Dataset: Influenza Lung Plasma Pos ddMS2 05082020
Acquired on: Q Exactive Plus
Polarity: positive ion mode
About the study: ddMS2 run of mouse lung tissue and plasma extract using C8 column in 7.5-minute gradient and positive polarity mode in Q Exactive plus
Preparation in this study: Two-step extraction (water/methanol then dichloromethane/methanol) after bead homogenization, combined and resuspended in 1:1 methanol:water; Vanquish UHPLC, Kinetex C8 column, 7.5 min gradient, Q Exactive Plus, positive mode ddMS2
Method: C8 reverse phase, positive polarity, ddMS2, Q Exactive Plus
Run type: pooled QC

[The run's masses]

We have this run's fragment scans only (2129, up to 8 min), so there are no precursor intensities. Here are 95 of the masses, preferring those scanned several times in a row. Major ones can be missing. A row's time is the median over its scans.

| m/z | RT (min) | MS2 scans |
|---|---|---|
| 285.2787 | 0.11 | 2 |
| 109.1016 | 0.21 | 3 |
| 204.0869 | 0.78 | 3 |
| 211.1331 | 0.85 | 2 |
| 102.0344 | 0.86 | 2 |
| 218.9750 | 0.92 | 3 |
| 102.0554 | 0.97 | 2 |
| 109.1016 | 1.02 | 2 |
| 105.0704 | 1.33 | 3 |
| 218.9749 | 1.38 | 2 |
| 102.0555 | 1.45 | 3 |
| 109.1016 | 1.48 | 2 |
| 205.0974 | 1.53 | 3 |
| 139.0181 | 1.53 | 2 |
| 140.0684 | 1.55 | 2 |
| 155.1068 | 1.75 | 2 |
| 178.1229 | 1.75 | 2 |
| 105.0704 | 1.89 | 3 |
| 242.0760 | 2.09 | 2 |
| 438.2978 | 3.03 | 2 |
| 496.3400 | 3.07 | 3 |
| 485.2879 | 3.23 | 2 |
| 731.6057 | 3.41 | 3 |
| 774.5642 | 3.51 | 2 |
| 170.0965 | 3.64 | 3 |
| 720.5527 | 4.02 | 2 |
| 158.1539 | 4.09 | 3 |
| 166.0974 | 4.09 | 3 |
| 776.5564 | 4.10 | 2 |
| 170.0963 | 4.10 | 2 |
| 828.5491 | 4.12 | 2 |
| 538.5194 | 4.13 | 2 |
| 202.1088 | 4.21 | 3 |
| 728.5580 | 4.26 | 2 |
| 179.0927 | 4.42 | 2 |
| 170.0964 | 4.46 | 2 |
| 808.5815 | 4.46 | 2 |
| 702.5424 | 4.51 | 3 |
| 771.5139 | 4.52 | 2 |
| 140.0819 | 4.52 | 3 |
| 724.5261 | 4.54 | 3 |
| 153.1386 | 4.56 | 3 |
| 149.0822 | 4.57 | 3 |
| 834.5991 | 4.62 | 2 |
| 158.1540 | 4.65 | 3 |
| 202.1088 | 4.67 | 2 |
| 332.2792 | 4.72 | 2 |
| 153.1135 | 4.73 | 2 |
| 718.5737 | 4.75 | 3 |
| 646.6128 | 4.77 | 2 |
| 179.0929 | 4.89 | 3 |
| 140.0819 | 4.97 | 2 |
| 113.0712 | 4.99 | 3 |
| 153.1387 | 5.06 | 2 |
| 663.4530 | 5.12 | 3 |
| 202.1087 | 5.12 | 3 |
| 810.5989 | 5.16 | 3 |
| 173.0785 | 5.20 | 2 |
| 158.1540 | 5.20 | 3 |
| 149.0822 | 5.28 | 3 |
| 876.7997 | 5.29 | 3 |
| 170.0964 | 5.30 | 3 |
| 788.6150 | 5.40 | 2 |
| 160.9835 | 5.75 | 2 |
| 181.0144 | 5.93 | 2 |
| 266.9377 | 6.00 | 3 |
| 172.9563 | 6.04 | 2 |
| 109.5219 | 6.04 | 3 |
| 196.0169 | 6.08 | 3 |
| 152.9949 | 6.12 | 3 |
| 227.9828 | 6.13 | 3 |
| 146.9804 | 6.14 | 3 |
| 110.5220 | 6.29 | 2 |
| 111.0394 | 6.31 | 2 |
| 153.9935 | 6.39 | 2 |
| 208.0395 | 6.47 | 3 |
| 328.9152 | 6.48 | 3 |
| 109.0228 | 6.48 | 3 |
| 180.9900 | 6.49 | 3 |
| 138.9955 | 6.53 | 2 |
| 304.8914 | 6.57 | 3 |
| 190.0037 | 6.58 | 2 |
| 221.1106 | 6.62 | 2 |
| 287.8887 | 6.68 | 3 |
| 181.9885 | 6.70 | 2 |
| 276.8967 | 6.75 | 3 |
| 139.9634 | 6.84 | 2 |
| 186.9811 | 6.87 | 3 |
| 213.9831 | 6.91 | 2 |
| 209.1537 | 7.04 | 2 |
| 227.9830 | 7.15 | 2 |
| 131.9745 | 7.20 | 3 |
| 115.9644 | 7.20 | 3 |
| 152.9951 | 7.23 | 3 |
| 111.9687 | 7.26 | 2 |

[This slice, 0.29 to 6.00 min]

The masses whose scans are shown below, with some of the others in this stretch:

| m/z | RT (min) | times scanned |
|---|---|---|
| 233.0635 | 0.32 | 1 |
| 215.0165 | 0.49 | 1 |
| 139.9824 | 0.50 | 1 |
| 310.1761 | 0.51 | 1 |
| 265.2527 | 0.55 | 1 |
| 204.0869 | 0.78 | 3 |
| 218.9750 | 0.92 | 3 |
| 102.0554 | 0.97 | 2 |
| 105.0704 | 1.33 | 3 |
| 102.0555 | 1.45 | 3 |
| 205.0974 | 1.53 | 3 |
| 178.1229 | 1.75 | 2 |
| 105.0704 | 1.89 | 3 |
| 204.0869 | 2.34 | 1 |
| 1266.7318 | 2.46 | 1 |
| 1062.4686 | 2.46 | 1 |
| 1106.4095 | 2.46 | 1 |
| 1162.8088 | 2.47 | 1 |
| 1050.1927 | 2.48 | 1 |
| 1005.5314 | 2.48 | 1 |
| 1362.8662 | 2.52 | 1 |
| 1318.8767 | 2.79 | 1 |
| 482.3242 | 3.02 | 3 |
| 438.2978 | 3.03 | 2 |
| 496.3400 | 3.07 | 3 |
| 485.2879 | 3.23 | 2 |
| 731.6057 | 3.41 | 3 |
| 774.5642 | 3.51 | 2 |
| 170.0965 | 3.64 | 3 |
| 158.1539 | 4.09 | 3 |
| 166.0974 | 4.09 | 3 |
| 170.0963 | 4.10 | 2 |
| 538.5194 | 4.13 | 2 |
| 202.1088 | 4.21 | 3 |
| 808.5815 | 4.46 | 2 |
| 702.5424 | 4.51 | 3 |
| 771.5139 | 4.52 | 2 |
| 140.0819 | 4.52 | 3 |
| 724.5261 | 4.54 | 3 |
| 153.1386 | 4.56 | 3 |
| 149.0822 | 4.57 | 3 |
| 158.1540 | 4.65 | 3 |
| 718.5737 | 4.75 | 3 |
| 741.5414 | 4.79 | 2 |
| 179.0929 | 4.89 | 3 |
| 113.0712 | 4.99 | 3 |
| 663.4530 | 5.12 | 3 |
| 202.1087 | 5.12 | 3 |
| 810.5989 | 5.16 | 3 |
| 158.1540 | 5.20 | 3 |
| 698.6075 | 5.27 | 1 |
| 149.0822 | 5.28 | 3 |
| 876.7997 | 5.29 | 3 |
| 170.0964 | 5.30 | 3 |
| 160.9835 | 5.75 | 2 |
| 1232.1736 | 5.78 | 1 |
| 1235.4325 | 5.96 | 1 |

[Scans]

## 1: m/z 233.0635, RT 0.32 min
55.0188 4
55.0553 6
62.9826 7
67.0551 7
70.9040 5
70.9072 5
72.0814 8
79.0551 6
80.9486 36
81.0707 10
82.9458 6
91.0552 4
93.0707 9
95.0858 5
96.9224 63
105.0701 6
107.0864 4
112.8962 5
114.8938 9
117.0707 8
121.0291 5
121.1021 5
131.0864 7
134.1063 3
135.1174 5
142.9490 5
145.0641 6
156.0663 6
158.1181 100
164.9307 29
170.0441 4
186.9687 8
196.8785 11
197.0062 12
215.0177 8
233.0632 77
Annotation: Low-mass fragments fit 156.0663 C7H10NO3+, 131.0864 C10H11+, 117.0707 C9H9+, 105.0701 C8H9+, 93.0707 C7H9+, 81.0707 C6H9+, 79.0551 C6H7+, 67.0551 C5H7+, 55.0553 C4H7+. No formula scored well. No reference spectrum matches.

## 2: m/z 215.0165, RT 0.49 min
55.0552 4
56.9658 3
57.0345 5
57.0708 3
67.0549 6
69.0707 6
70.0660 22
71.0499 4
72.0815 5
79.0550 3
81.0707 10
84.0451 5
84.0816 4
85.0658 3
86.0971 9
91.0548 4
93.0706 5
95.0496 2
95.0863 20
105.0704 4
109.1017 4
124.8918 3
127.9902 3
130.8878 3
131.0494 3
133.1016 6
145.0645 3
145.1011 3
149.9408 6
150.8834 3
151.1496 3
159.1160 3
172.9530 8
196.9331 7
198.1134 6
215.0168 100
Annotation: Low-mass fragments fit 57.0345 C3H5O+. No formula scored well. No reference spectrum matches.

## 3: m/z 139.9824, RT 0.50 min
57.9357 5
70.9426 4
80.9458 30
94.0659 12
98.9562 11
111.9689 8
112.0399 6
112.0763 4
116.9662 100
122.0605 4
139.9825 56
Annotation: Reads as inorganic or metal-containing ion. Estimated probability 0.80.

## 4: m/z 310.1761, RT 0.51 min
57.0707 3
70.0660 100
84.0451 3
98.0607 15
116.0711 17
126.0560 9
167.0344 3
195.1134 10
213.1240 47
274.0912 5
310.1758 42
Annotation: Likely Pro-Pro-Pro, O=C(O)C1CCCN1C(=O)C1CCCN1C(=O)C1CCCN1 or a close isomer (C15H23N3O4, [M+H]+). Estimated probability 0.78. Class: Polypeptides.
Peaks:
  m/z 310.1758 precursor
  m/z 213.1240 C10H17N2O3+ (loss of C5H7NO)
  m/z 195.1134 C10H15N2O2+
  m/z 126.0560 C6H8NO2+
  m/z 116.0711 C5H10NO2+
  m/z 98.0607 C5H8NO+
  m/z 70.0660 C4H8N+

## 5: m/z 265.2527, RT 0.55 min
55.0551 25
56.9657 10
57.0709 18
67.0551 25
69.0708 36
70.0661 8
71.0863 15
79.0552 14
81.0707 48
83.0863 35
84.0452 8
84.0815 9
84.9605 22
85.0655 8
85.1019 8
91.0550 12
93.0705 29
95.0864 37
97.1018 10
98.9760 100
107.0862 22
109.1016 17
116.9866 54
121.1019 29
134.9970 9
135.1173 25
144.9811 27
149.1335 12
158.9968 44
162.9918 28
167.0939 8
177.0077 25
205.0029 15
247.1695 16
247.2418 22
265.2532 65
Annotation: The ion is C18H33O+. Estimated probability 0.96.
Peaks:
  m/z 265.2532 precursor
  m/z 149.1335 C11H17+
  m/z 135.1173 C10H15+
  m/z 121.1019 C9H13+
  m/z 109.1016 C8H13+
  m/z 107.0862 C8H11+
  m/z 97.1018 C7H13+
  m/z 95.0864 C7H11+
  m/z 93.0705 C7H9+
  m/z 91.0550 C7H7+
  m/z 85.1019 C6H13+
  m/z 85.0655 C5H9O+
  m/z 83.0863 C6H11+
  m/z 81.0707 C6H9+
  m/z 79.0552 C6H7+
  m/z 71.0863 C5H11+
  m/z 69.0708 C5H9+
  m/z 67.0551 C5H7+
  m/z 57.0709 C4H9+
  m/z 55.0551 C4H7+

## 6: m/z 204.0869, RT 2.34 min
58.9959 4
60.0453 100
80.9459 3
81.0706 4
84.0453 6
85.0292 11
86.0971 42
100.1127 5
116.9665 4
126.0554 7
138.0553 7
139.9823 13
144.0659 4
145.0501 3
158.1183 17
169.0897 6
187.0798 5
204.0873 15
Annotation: Best ion formula, uncertain: C8H14NO5+. Estimated probability 0.85.
Peaks:
  m/z 204.0873 precursor
  m/z 138.0553 C7H8NO2+
  m/z 126.0554 C6H8NO2+ (loss of C2H6O3)
  m/z 86.0971 C5H12N+
  m/z 85.0292 C4H5O2+
  m/z 84.0453 C4H6NO+
  m/z 81.0706 C6H9+
  m/z 60.0453 C2H6NO+

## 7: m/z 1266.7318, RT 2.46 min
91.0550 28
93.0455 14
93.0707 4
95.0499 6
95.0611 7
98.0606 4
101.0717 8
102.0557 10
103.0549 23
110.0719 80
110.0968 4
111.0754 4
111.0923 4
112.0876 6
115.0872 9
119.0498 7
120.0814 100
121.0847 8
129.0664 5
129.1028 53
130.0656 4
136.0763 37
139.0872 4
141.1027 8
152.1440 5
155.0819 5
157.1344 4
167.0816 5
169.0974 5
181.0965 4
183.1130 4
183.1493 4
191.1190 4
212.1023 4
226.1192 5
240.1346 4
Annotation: Low-mass fragments fit 136.0763 C8H10NO+, 120.0814 C8H10N+, 115.0872 C5H11N2O+, 112.0876 C5H10N3+, 110.0719 C5H8N3+, 103.0549 C8H7+, 102.0557 C4H8NO2+, 101.0717 C4H9N2O+, 95.0611 C5H7N2+, 95.0499 C6H7O+, 93.0455 C5H5N2+, 91.0550 C7H7+. Commonly read as 136.0763 (tyrosine immonium), 120.0814 (phenylalanine immonium), 110.0719 (histidine immonium), though other structures fit. No formula scored well. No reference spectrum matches.

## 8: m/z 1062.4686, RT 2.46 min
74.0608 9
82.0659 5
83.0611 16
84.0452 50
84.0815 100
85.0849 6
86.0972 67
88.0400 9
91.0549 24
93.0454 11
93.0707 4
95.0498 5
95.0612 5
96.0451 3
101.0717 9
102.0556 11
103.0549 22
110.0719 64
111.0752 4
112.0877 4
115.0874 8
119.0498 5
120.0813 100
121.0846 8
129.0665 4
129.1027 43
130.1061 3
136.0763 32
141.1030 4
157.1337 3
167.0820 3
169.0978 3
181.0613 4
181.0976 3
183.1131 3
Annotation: Low-mass fragments fit 120.0813 C8H10N+, 115.0874 C5H11N2O+, 110.0719 C5H8N3+, 103.0549 C8H7+, 102.0556 C4H8NO2+, 101.0717 C4H9N2O+, 95.0612 C5H7N2+, 95.0498 C6H7O+, 93.0454 C5H5N2+, 91.0549 C7H7+, 88.0400 C3H6NO2+, 86.0972 C5H12N+, 84.0815 C5H10N+, 84.0452 C4H6NO+, 83.0611 C4H7N2+, 74.0608 C3H8NO+. Commonly read as 120.0813 (phenylalanine immonium), 110.0719 (histidine immonium), 91.0549 (benzyl or tropylium), though other structures fit. No formula scored well. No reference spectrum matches.

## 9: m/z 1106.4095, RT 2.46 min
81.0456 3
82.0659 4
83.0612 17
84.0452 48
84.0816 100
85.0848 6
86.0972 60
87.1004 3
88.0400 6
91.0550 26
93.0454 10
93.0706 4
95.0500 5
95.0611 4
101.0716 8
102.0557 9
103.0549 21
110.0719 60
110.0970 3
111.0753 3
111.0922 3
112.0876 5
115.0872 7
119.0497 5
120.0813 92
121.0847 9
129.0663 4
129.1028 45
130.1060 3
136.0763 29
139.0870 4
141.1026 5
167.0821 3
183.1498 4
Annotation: Low-mass fragments fit 120.0813 C8H10N+, 115.0872 C5H11N2O+, 110.0719 C5H8N3+, 103.0549 C8H7+, 102.0557 C4H8NO2+, 101.0716 C4H9N2O+, 93.0454 C5H5N2+, 91.0550 C7H7+, 88.0400 C3H6NO2+, 86.0972 C5H12N+, 84.0816 C5H10N+, 84.0452 C4H6NO+, 83.0612 C4H7N2+. Commonly read as 120.0813 (phenylalanine immonium), 110.0719 (histidine immonium), 91.0550 (benzyl or tropylium), though other structures fit. No formula scored well. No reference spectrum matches.

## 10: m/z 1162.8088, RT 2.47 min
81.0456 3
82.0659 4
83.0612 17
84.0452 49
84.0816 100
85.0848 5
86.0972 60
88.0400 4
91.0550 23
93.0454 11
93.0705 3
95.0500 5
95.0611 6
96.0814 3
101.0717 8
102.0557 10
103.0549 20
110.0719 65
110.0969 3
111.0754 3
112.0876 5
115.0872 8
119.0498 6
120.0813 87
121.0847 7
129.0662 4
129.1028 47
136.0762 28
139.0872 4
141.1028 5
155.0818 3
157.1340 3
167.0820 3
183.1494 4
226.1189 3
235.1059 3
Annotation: Low-mass fragments fit 120.0813 C8H10N+, 115.0872 C5H11N2O+, 110.0719 C5H8N3+, 103.0549 C8H7+, 102.0557 C4H8NO2+, 101.0717 C4H9N2O+, 95.0611 C5H7N2+, 95.0500 C6H7O+, 93.0454 C5H5N2+, 91.0550 C7H7+, 86.0972 C5H12N+, 84.0816 C5H10N+, 84.0452 C4H6NO+, 83.0612 C4H7N2+. Commonly read as 120.0813 (phenylalanine immonium), 110.0719 (histidine immonium), 91.0550 (benzyl or tropylium), though other structures fit. No formula scored well. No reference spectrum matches.

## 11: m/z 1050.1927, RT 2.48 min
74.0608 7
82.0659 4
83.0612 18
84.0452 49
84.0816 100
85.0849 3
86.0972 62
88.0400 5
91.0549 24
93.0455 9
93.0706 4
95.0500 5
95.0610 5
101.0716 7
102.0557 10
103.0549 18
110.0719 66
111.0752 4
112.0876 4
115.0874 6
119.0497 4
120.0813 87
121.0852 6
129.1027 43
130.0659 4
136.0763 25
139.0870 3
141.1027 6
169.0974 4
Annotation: Low-mass fragments fit 120.0813 C8H10N+, 115.0874 C5H11N2O+, 110.0719 C5H8N3+, 103.0549 C8H7+, 102.0557 C4H8NO2+, 101.0716 C4H9N2O+, 93.0455 C5H5N2+, 91.0549 C7H7+, 88.0400 C3H6NO2+, 86.0972 C5H12N+, 84.0816 C5H10N+, 84.0452 C4H6NO+, 83.0612 C4H7N2+, 74.0608 C3H8NO+. Commonly read as 120.0813 (phenylalanine immonium), 110.0719 (histidine immonium), 91.0549 (benzyl or tropylium), though other structures fit. No formula scored well. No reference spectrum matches.

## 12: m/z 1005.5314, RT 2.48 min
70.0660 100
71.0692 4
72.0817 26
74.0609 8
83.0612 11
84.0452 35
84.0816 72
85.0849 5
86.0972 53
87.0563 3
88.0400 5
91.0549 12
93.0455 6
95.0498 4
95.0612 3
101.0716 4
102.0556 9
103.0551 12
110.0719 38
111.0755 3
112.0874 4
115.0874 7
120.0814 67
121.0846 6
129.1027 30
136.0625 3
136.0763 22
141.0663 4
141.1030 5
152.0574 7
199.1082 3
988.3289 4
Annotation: Low-mass fragments fit 141.1030 C7H13N2O+, 120.0814 C8H10N+, 115.0874 C5H11N2O+, 110.0719 C5H8N3+, 103.0551 C8H7+, 102.0556 C4H8NO2+, 93.0455 C5H5N2+, 91.0549 C7H7+, 88.0400 C3H6NO2+, 86.0972 C5H12N+, 84.0816 C5H10N+, 84.0452 C4H6NO+, 83.0612 C4H7N2+, 74.0609 C3H8NO+, 72.0817 C4H10N+, 70.0660 C4H8N+. Commonly read as 120.0814 (phenylalanine immonium), 110.0719 (histidine immonium), 86.0972 (leucine or isoleucine immonium), though other structures fit. No formula scored well. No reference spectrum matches.

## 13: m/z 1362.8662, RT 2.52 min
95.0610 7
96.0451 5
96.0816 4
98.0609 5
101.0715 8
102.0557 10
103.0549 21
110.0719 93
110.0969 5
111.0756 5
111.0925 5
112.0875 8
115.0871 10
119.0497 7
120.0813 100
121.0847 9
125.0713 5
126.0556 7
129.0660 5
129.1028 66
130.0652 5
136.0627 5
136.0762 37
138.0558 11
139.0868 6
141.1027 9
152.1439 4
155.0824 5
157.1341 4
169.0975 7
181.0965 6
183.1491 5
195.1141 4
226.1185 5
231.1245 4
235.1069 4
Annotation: Low-mass fragments fit 155.0824 C7H11N2O2+, 138.0558 C7H8NO2+, 136.0627 C5H6N5+, 129.0660 C5H9N2O2+, 126.0556 C6H8NO2+, 120.0813 C8H10N+, 115.0871 C5H11N2O+, 112.0875 C5H10N3+, 110.0719 C5H8N3+, 103.0549 C8H7+, 102.0557 C4H8NO2+, 101.0715 C4H9N2O+, 98.0609 C5H8NO+, 96.0451 C5H6NO+, 95.0610 C5H7N2+. Commonly read as 120.0813 (phenylalanine immonium), 110.0719 (histidine immonium), though other structures fit. No formula scored well. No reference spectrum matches.

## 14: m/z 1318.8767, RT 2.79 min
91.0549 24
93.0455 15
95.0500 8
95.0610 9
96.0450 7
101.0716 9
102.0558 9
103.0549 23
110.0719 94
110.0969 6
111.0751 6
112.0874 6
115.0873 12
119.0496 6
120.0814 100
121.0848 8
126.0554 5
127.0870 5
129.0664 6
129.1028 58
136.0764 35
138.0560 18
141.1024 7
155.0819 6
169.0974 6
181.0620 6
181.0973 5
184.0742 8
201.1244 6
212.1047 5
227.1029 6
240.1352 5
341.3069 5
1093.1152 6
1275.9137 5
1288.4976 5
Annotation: Low-mass fragments fit 138.0560 C7H8NO2+, 136.0764 C8H10NO+, 129.0664 C5H9N2O2+, 120.0814 C8H10N+, 115.0873 C5H11N2O+, 112.0874 C5H10N3+, 110.0969 C7H12N+, 110.0719 C5H8N3+, 103.0549 C8H7+, 102.0558 C4H8NO2+, 101.0716 C4H9N2O+, 96.0450 C5H6NO+, 95.0610 C5H7N2+, 95.0500 C6H7O+, 93.0455 C5H5N2+, 91.0549 C7H7+. Commonly read as 136.0764 (tyrosine immonium), 120.0814 (phenylalanine immonium), 110.0719 (histidine immonium), though other structures fit. No formula scored well. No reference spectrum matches.

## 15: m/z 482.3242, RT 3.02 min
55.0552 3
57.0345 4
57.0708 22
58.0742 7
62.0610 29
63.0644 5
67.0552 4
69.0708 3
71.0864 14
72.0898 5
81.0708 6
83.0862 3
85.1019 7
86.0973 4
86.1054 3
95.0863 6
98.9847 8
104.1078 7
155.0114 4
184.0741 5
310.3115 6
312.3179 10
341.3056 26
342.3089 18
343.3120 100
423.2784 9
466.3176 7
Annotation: The ion is C23H49NO7P+.

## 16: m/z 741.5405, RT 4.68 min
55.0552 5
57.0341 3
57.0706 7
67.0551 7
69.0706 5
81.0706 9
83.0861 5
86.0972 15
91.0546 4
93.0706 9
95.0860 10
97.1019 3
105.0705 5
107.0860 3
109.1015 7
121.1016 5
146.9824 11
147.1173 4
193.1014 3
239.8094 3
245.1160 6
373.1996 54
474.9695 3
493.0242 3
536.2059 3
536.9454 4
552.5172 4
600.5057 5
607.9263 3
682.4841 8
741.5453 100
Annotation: Low-mass fragments fit 147.1173 C11H15+, 121.1016 C9H13+, 109.1015 C8H13+, 107.0860 C8H11+, 105.0705 C8H9+, 97.1019 C7H13+, 95.0860 C7H11+, 93.0706 C7H9+, 91.0546 C7H7+, 86.0972 C5H12N+, 83.0861 C6H11+, 81.0706 C6H9+, 69.0706 C5H9+, 67.0551 C5H7+, 57.0706 C4H9+, 57.0341 C3H5O+, 55.0552 C4H7+. Commonly read as 86.0972 (leucine or isoleucine immonium), though other structures fit. Formula candidates: C44H73N2O7+, score 0.31. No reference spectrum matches.

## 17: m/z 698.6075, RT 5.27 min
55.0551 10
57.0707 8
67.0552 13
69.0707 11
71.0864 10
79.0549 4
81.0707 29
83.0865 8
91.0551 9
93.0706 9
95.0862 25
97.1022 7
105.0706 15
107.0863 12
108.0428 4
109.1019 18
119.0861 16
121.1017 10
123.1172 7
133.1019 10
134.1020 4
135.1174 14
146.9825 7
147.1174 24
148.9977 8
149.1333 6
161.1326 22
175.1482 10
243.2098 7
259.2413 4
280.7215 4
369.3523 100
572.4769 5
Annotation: Ion C45H80NO4+, likely [M+NH4]+ of C45H76O4; structure open. Estimated probability 0.90. Class: Steroids and steroid derivatives.
Peaks:
  m/z 369.3523 C27H45+
  m/z 161.1326 C12H17+
  m/z 149.1333 C11H17+
  m/z 147.1174 C11H15+
  m/z 135.1174 C10H15+
  m/z 133.1019 C10H13+
  m/z 123.1172 C9H15+
  m/z 121.1017 C9H13+
  m/z 119.0861 C9H11+
  m/z 109.1019 C8H13+
  m/z 107.0863 C8H11+
  m/z 105.0706 C8H9+
  m/z 97.1022 C7H13+
  m/z 95.0862 C7H11+
  m/z 93.0706 C7H9+
  m/z 91.0551 C7H7+
  m/z 83.0865 C6H11+
  m/z 81.0707 C6H9+
  m/z 79.0549 C6H7+
  m/z 71.0864 C5H11+
  m/z 69.0707 C5H9+
  m/z 67.0552 C5H7+
  m/z 57.0707 C4H9+
  m/z 55.0551 C4H7+

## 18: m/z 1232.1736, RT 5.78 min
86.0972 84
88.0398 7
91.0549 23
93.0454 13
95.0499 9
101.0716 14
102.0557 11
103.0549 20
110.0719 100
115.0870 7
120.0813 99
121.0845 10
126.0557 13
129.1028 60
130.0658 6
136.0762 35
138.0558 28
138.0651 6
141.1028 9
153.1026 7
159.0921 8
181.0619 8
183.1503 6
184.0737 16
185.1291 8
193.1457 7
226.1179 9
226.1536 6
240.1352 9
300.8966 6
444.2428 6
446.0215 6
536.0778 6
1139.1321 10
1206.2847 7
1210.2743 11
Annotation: Low-mass fragments fit 159.0921 C10H11N2+, 138.0558 C7H8NO2+, 130.0658 C9H8N+, 126.0557 C6H8NO2+, 120.0813 C8H10N+, 115.0870 C5H11N2O+, 110.0719 C5H8N3+, 103.0549 C8H7+, 102.0557 C4H8NO2+, 101.0716 C4H9N2O+, 95.0499 C6H7O+, 93.0454 C5H5N2+, 91.0549 C7H7+, 88.0398 C3H6NO2+, 86.0972 C5H12N+. Commonly read as 120.0813 (phenylalanine immonium), 110.0719 (histidine immonium), 91.0549 (benzyl or tropylium), though other structures fit. No formula scored well. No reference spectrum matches.

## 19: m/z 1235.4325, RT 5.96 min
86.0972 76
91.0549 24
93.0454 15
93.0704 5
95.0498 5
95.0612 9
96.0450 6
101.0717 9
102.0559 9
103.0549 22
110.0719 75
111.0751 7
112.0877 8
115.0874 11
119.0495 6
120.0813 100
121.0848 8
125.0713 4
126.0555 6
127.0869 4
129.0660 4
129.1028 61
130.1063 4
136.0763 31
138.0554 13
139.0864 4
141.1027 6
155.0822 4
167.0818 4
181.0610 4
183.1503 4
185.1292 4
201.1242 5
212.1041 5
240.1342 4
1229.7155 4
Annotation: Low-mass fragments fit 120.0813 C8H10N+, 115.0874 C5H11N2O+, 112.0877 C5H10N3+, 110.0719 C5H8N3+, 103.0549 C8H7+, 102.0559 C4H8NO2+, 101.0717 C4H9N2O+, 96.0450 C5H6NO+, 95.0612 C5H7N2+, 93.0704 C7H9+, 93.0454 C5H5N2+, 91.0549 C7H7+, 86.0972 C5H12N+. Commonly read as 120.0813 (phenylalanine immonium), 110.0719 (histidine immonium), 91.0549 (benzyl or tropylium), though other structures fit. No formula scored well. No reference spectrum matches.

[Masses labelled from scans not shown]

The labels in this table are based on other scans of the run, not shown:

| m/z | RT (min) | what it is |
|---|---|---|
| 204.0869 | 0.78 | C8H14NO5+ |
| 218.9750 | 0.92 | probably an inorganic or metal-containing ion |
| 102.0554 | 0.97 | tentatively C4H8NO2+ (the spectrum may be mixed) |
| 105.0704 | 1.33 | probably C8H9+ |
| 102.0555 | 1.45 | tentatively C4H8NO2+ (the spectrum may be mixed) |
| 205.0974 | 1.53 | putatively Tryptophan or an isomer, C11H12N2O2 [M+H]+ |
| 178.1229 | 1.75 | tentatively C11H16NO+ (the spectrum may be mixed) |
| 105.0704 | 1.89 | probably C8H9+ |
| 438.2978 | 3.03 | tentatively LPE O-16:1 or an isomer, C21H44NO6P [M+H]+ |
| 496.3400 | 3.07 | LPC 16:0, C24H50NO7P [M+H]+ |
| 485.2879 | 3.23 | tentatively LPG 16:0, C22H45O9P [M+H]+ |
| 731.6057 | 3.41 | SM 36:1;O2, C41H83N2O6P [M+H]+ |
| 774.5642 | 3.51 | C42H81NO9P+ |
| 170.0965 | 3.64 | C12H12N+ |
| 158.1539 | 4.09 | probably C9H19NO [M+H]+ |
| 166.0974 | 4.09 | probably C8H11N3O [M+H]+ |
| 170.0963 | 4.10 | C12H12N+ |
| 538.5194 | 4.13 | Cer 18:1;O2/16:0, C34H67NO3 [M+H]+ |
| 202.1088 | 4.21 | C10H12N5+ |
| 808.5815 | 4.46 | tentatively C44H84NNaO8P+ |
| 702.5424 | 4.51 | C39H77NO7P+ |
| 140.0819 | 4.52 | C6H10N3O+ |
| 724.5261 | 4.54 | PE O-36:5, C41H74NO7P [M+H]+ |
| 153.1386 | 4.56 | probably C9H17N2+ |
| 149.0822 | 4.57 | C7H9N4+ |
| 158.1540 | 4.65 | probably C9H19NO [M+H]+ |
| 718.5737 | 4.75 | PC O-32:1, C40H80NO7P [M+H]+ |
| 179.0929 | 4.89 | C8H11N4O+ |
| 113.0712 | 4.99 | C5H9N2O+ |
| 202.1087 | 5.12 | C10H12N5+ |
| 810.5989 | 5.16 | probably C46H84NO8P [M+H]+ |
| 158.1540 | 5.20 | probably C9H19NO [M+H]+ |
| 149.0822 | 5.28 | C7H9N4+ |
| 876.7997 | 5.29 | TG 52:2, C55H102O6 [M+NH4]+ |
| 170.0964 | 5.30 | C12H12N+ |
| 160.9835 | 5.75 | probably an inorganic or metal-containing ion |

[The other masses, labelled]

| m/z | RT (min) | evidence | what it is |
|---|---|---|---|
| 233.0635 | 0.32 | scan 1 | unlabelled |
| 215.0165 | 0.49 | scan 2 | unlabelled |
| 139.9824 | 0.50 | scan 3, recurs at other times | probably an inorganic or metal-containing ion (perhaps background, or a peak's tail) |
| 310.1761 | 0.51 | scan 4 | likely Pro-Pro-Pro or an isomer, C15H23N3O4 [M+H]+ |
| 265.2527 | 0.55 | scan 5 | C18H33O+ |
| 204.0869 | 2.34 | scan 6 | tentatively C8H14NO5+ |
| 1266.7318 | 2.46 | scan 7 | unlabelled |
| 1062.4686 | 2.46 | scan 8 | unlabelled |
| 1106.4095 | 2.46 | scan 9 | unlabelled |
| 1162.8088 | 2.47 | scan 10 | unlabelled |
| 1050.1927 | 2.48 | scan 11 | unlabelled |
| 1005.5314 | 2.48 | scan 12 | unlabelled |
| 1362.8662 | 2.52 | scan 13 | unlabelled |
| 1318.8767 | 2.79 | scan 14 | unlabelled |
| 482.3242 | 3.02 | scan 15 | probably C23H49NO7P+ |
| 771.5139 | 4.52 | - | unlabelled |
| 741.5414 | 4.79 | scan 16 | unlabelled |
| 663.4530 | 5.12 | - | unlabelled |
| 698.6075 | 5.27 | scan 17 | probably C45H76O4 [M+NH4]+ |
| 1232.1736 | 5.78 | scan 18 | unlabelled |
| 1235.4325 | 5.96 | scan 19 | unlabelled |